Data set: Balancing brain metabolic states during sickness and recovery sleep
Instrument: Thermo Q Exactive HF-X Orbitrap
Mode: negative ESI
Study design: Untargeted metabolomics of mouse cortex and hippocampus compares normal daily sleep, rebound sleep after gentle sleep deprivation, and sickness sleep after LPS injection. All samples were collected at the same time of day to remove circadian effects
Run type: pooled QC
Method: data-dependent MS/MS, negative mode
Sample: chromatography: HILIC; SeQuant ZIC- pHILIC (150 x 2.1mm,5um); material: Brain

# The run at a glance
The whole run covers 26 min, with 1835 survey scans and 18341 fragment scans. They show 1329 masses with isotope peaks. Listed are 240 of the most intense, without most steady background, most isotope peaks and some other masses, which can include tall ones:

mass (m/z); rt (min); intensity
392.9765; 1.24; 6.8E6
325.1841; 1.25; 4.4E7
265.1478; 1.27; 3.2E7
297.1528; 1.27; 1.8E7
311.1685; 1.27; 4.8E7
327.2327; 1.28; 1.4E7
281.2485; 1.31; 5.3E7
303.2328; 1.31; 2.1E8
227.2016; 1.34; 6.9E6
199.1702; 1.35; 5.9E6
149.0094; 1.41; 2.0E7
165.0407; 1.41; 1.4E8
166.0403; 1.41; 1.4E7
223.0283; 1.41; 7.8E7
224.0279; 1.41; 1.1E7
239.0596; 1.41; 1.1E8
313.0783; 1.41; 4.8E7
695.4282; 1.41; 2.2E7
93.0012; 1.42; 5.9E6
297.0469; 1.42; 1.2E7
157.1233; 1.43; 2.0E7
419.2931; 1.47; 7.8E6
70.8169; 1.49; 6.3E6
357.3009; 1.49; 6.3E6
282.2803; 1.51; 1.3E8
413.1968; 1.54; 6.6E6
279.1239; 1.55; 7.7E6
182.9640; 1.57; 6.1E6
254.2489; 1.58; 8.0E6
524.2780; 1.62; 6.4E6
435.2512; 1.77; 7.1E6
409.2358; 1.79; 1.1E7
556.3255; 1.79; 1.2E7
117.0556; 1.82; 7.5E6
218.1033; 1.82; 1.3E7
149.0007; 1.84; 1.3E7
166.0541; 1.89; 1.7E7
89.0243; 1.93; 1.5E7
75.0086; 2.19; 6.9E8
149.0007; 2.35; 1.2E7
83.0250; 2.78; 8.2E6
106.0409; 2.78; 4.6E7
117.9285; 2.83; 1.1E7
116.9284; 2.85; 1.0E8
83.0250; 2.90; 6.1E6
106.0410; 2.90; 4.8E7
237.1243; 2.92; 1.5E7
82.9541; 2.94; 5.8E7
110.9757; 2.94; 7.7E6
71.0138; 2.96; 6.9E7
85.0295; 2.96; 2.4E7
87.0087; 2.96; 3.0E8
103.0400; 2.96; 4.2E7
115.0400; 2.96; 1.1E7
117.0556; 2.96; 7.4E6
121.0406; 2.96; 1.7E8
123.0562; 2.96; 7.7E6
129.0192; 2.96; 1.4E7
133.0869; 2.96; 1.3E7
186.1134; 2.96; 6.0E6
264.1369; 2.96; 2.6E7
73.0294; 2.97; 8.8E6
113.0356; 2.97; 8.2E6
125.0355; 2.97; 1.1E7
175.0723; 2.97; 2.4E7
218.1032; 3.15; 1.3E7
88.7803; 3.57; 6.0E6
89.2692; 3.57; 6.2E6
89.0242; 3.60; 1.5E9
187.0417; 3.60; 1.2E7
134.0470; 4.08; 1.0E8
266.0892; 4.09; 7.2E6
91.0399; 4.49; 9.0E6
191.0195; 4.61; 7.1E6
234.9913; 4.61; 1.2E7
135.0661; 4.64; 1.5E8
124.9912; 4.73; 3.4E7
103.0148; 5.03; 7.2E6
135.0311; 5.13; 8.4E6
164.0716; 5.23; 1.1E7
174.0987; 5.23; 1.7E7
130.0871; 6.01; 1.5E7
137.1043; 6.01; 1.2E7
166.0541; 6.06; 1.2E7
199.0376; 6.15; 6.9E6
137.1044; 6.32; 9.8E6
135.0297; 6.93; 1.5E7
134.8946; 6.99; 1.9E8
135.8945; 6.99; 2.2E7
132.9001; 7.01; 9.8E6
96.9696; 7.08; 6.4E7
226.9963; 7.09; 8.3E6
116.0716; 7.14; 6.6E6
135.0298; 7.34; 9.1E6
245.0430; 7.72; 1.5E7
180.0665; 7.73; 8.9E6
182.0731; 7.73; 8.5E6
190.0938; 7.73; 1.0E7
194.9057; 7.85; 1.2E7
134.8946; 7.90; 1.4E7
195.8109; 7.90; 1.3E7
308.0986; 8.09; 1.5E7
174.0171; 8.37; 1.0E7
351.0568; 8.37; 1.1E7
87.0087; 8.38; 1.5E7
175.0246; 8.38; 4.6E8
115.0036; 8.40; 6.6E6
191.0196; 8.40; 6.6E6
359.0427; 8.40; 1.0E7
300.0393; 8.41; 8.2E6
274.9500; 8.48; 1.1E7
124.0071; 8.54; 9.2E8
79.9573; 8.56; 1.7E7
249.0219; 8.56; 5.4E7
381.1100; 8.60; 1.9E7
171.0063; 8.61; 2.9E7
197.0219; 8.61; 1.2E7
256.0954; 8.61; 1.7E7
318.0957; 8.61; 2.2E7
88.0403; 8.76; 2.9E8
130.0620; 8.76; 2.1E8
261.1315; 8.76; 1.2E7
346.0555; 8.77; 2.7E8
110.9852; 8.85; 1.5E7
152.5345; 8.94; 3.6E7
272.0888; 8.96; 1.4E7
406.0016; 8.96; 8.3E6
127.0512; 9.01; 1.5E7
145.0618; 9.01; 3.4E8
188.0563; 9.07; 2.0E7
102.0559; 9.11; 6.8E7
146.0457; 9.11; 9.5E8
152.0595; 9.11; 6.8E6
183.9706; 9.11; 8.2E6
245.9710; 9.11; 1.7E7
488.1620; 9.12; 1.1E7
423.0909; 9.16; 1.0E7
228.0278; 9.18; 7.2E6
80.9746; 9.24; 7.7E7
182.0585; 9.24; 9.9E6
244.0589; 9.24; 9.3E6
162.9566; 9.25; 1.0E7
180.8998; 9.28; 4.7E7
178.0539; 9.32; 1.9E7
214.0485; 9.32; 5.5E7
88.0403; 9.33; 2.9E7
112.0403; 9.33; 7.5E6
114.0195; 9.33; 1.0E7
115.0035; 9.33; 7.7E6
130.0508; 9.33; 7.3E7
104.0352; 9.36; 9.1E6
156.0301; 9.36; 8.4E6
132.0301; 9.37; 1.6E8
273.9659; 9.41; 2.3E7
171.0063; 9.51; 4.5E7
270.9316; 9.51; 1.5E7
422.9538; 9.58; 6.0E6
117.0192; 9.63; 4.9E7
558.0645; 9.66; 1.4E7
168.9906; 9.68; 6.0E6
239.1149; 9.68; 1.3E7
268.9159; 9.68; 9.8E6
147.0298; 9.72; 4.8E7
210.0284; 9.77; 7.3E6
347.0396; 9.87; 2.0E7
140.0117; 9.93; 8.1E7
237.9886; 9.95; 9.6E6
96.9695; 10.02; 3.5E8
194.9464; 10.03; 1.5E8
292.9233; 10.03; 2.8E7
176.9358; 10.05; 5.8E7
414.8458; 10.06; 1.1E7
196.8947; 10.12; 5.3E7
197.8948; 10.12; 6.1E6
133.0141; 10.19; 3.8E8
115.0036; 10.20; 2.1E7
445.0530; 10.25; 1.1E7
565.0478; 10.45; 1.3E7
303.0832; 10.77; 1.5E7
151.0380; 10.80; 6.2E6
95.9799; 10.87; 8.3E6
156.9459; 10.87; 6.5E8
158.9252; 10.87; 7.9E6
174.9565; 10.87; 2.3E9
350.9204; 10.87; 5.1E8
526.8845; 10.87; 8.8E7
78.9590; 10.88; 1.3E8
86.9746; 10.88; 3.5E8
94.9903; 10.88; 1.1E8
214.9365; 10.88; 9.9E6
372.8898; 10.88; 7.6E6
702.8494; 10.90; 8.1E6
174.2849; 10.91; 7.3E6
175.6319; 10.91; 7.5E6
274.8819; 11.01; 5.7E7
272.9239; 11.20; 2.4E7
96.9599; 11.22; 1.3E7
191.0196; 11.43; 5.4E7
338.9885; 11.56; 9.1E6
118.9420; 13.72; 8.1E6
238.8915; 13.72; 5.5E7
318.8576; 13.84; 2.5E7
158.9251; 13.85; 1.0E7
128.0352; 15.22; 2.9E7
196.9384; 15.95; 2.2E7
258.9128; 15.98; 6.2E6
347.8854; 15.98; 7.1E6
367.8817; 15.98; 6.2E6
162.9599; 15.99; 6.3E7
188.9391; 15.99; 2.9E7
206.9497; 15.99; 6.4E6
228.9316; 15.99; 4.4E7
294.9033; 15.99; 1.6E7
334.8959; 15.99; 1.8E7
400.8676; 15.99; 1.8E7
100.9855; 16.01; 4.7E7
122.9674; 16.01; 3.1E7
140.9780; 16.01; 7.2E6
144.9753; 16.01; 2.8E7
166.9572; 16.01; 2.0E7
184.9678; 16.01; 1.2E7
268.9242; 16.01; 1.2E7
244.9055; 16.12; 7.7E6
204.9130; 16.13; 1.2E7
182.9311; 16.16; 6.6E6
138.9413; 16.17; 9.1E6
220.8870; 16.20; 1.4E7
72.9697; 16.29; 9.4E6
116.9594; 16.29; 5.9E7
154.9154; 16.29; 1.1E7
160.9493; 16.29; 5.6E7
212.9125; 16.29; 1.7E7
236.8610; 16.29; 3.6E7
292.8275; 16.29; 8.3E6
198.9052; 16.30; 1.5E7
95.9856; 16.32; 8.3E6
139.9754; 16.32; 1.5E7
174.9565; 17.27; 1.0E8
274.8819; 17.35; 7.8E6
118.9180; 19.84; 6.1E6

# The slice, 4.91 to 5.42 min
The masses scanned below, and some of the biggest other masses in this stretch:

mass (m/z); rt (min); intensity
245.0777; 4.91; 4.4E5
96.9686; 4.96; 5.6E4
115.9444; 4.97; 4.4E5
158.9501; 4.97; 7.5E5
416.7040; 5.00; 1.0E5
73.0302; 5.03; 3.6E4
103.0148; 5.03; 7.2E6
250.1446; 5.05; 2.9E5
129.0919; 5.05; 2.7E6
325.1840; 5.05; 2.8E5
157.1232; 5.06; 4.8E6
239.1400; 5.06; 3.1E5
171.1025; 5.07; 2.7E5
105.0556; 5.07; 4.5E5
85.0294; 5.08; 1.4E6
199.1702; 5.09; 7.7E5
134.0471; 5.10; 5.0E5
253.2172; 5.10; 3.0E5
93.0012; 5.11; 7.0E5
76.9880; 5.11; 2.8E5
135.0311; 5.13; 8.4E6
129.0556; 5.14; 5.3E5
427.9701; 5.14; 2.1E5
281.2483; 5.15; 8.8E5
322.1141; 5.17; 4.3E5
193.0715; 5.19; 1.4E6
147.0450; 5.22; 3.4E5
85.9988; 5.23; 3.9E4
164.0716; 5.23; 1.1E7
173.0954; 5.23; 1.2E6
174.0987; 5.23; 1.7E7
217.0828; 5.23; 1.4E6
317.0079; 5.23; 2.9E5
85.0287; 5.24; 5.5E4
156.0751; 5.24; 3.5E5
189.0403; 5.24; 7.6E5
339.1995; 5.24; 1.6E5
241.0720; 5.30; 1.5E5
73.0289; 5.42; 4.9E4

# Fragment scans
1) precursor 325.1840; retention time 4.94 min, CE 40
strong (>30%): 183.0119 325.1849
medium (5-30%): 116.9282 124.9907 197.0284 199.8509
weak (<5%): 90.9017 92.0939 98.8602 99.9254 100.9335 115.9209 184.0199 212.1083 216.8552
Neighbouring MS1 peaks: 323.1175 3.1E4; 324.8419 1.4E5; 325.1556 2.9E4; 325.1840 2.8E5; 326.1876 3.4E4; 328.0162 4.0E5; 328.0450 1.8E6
Likely formula C18H30O3S ([M-H]-, ion C18H29O3S-). Likely class: Benzene and substituted derivatives.

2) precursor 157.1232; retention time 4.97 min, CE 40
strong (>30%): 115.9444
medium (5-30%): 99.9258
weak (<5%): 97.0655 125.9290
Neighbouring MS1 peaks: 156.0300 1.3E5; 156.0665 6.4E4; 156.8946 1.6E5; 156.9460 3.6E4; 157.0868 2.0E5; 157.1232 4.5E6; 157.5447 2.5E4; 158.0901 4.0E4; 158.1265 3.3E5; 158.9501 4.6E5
Best ion formula, uncertain: C9H17O2-. This scan alone may not settle the call. Much of the strong signal is not assigned to this ion.

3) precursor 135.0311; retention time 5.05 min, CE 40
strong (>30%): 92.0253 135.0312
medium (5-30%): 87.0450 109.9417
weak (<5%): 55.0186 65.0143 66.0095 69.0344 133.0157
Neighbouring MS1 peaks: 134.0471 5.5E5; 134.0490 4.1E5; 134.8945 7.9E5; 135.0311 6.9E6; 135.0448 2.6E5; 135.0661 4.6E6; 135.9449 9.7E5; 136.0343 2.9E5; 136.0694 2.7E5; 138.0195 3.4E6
Ion formula C5H3N4O-; adduct and structure open.

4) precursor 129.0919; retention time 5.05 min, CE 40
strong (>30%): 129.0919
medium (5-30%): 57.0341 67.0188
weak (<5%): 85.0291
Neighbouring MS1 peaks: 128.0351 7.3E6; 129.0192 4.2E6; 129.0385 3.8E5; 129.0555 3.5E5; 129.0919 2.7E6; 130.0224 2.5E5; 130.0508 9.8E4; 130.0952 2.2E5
Fragments: 67.0188 C4H3O-, 57.0341 C3H5O-. Likely formula C7H14O2 ([M-H]-, ion C7H13O2-). Likely class: Fatty Acyls.

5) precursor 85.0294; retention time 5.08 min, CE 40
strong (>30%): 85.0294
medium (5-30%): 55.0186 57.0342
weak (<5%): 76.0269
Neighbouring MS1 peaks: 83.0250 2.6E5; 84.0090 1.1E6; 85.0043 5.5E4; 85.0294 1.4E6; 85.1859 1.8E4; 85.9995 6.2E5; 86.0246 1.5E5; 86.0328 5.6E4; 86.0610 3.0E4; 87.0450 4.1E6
Likely formula C4H6O2 ([M-H]-, ion C4H5O2-).
Structure candidates for C4H6O2 [M-H]-, most likely first: Cyclopropane carboxylic acid, O=C(O)C1CC1, p=0.32; 3-methyl-2H-oxet-4-ol, CC1=C(O)OC1, p=0.05; something else, p=0.63

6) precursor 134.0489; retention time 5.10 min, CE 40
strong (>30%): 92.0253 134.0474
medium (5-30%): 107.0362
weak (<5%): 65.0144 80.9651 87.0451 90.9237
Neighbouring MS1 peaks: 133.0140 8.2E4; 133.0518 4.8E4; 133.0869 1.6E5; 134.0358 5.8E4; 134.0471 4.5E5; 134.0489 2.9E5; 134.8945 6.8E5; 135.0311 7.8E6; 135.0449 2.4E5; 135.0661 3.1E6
Assigned product ions: 107.0362 C4H3N4-, 92.0253 C4H2N3-, 65.0144 C3HN2-. Ion formula C5H4N5-; adduct and structure open.

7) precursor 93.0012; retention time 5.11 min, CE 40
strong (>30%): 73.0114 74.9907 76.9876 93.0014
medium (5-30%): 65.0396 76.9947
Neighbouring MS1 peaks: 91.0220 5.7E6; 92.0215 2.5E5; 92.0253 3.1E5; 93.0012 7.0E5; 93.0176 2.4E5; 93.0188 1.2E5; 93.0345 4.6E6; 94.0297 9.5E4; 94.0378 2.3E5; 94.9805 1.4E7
Mass differences fit H2O to 74.9907. The spectrum may be mixed.

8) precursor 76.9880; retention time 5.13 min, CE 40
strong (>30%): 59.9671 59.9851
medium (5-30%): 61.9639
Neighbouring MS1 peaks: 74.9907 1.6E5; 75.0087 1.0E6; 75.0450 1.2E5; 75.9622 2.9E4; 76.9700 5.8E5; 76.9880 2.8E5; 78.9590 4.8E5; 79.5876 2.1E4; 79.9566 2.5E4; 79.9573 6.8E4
Best ion formula, uncertain: CHO4-. The spectrum may be mixed.

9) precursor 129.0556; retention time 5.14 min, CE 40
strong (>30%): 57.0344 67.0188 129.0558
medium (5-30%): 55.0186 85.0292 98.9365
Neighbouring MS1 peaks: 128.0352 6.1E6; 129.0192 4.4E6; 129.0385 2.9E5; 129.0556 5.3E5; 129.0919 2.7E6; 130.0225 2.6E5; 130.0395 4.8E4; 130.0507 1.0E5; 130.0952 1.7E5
Ion formula C6H9O3-; adduct and structure open.

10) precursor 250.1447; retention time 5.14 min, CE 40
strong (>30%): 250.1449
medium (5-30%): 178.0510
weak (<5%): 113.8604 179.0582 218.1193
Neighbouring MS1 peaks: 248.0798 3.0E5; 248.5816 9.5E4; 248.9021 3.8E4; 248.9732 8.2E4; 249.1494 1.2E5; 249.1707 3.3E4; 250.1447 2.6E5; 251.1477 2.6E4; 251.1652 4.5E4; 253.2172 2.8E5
Likely formula C14H21NO3 ([M-H]-, ion C14H20NO3-).

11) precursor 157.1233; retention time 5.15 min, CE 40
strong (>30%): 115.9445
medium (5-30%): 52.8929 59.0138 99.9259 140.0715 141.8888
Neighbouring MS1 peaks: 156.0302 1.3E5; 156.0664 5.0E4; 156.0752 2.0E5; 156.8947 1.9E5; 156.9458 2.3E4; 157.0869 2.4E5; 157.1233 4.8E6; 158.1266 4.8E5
Ion formula C9H17O2-; adduct and structure open. This scan alone may not settle the call. Much of the strong signal is not assigned to this ion.

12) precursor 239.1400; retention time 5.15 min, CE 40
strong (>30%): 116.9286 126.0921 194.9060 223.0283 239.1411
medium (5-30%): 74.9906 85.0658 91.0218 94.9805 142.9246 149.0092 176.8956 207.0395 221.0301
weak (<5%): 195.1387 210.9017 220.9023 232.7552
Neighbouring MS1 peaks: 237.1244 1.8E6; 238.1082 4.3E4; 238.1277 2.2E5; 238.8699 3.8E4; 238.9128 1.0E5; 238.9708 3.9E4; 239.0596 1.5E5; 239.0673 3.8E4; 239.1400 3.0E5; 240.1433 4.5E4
By mass alone: 126.0921 C7H12NO-, 85.0658 C5H9O-. The spectrum may be mixed.

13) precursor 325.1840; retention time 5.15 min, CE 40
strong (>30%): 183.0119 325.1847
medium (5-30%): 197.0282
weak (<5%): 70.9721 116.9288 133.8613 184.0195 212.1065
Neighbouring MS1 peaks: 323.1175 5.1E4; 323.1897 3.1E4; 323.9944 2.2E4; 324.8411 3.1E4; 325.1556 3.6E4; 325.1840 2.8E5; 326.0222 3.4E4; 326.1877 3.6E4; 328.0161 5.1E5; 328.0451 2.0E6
[M-H]- of C18H30O3S; a weak lead is 4-dodecan-6-ylbenzenesulfonic acid, CCCCCCC(CCCCC)c1ccc(S(=O)(=O)O)cc1 or something close to it. Likely class: Benzene and substituted derivatives.

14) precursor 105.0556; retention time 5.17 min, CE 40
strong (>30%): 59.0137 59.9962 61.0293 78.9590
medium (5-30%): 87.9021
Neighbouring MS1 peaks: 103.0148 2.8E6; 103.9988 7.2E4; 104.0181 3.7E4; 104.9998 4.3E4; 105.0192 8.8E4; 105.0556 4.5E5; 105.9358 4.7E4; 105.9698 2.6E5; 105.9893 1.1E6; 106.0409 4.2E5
[M-H]- of C4H10O3; a weak lead is Diethylene glycol, OCCOCCO or something close to it.

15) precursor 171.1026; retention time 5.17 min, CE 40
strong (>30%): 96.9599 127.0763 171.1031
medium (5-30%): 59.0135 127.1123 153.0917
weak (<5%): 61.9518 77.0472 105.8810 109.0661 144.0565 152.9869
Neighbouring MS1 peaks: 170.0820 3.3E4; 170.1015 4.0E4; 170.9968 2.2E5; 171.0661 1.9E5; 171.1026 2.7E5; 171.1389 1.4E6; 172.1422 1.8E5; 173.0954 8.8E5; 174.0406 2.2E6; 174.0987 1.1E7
Fragments: 153.0917 C9H13O2-, 127.1123 C8H15O-, 127.0763 C7H11O2-, 109.0661 C7H9O-, 59.0135 C2H3O2-. Best ion formula, uncertain: C9H15O3-. The spectrum may be mixed.

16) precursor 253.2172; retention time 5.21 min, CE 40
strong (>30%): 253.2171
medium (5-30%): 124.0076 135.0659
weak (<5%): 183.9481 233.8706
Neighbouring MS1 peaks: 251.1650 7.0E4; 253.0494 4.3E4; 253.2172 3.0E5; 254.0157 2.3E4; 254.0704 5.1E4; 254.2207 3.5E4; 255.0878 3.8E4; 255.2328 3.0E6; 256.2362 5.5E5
Ion formula C16H29O2-; adduct and structure open.

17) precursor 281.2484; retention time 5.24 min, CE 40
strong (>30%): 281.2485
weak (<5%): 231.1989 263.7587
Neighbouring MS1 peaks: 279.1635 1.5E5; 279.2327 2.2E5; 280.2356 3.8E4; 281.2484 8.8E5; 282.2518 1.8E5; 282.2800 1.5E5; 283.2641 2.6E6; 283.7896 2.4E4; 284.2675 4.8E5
Ion formula C18H33O2-; adduct and structure open. This scan alone may not settle the call.

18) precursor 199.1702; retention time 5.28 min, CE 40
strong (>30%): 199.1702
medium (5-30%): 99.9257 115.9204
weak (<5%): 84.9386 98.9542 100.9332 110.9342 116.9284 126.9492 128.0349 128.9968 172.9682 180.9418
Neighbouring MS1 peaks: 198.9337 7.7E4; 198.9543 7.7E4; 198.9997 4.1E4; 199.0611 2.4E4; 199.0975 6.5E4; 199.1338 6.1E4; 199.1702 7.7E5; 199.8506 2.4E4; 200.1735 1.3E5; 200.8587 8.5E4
Ion formula C12H23O2-; adduct and structure open.

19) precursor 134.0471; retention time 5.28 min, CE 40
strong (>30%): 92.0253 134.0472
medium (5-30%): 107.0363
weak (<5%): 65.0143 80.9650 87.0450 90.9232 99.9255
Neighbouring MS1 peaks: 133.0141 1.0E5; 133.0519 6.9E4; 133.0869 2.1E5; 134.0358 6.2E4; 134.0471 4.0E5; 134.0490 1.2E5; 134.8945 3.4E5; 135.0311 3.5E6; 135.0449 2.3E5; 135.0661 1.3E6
Ion formula C5H4N5-; adduct and structure open. This scan alone may not settle the call.

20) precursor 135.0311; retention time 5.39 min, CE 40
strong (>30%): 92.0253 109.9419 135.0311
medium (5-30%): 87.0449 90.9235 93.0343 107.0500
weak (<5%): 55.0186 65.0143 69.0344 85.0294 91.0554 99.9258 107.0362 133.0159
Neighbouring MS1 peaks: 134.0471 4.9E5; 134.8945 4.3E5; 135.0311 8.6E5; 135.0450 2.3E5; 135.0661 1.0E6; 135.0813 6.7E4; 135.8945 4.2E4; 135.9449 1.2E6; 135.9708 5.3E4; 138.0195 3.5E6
Ion formula C5H3N4O-; adduct and structure open. The spectrum may be mixed.

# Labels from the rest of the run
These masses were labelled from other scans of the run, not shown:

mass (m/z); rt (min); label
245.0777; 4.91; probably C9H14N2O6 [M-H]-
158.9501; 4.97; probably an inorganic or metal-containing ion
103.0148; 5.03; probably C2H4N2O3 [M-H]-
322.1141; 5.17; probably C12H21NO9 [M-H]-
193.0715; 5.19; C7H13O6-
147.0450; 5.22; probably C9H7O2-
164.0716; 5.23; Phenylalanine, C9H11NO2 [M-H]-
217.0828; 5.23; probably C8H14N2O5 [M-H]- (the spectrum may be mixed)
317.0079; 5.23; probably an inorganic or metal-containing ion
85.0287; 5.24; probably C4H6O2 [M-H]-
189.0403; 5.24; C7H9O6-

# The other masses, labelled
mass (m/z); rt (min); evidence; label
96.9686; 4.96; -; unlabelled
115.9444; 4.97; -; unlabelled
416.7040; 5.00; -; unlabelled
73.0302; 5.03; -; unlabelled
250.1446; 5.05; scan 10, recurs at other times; probably C14H21NO3 [M-H]- (perhaps background, or a peak's tail)
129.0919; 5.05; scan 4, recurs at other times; probably C7H14O2 [M-H]- (perhaps background, or a peak's tail)
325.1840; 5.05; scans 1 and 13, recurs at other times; tentatively 4-dodecan-6-ylbenzenesulfonic acid or an isomer, C18H30O3S [M-H]-, usually a lab contaminant (perhaps background, or a peak's tail)
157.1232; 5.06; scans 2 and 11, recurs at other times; tentatively C9H17O2- (the spectrum may be mixed) (perhaps background, or a peak's tail)
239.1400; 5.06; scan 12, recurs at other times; unlabelled (perhaps background, or a peak's tail)
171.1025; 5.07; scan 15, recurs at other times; tentatively C9H15O3- (the spectrum may be mixed) (perhaps background, or a peak's tail)
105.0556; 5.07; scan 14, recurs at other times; tentatively Diethylene glycol or an isomer, C4H10O3 [M-H]-, usually a lab contaminant (perhaps background, or a peak's tail)
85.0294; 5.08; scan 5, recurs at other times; probably C4H6O2 [M-H]- (perhaps background, or a peak's tail)
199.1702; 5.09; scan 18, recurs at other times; probably C12H23O2- (perhaps background, or a peak's tail)
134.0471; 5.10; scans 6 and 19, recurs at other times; C5H4N5- (perhaps background, or a peak's tail)
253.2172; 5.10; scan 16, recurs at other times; probably C16H29O2- (perhaps background, or a peak's tail)
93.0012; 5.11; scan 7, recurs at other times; unlabelled (perhaps background, or a peak's tail)
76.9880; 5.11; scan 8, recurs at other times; tentatively CHO4- (the spectrum may be mixed) (perhaps background, or a peak's tail)
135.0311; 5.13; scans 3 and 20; C5H3N4O-
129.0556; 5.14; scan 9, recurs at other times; C6H9O3- (perhaps background, or a peak's tail)
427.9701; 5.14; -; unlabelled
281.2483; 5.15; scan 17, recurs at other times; probably C18H33O2- (perhaps background, or a peak's tail)
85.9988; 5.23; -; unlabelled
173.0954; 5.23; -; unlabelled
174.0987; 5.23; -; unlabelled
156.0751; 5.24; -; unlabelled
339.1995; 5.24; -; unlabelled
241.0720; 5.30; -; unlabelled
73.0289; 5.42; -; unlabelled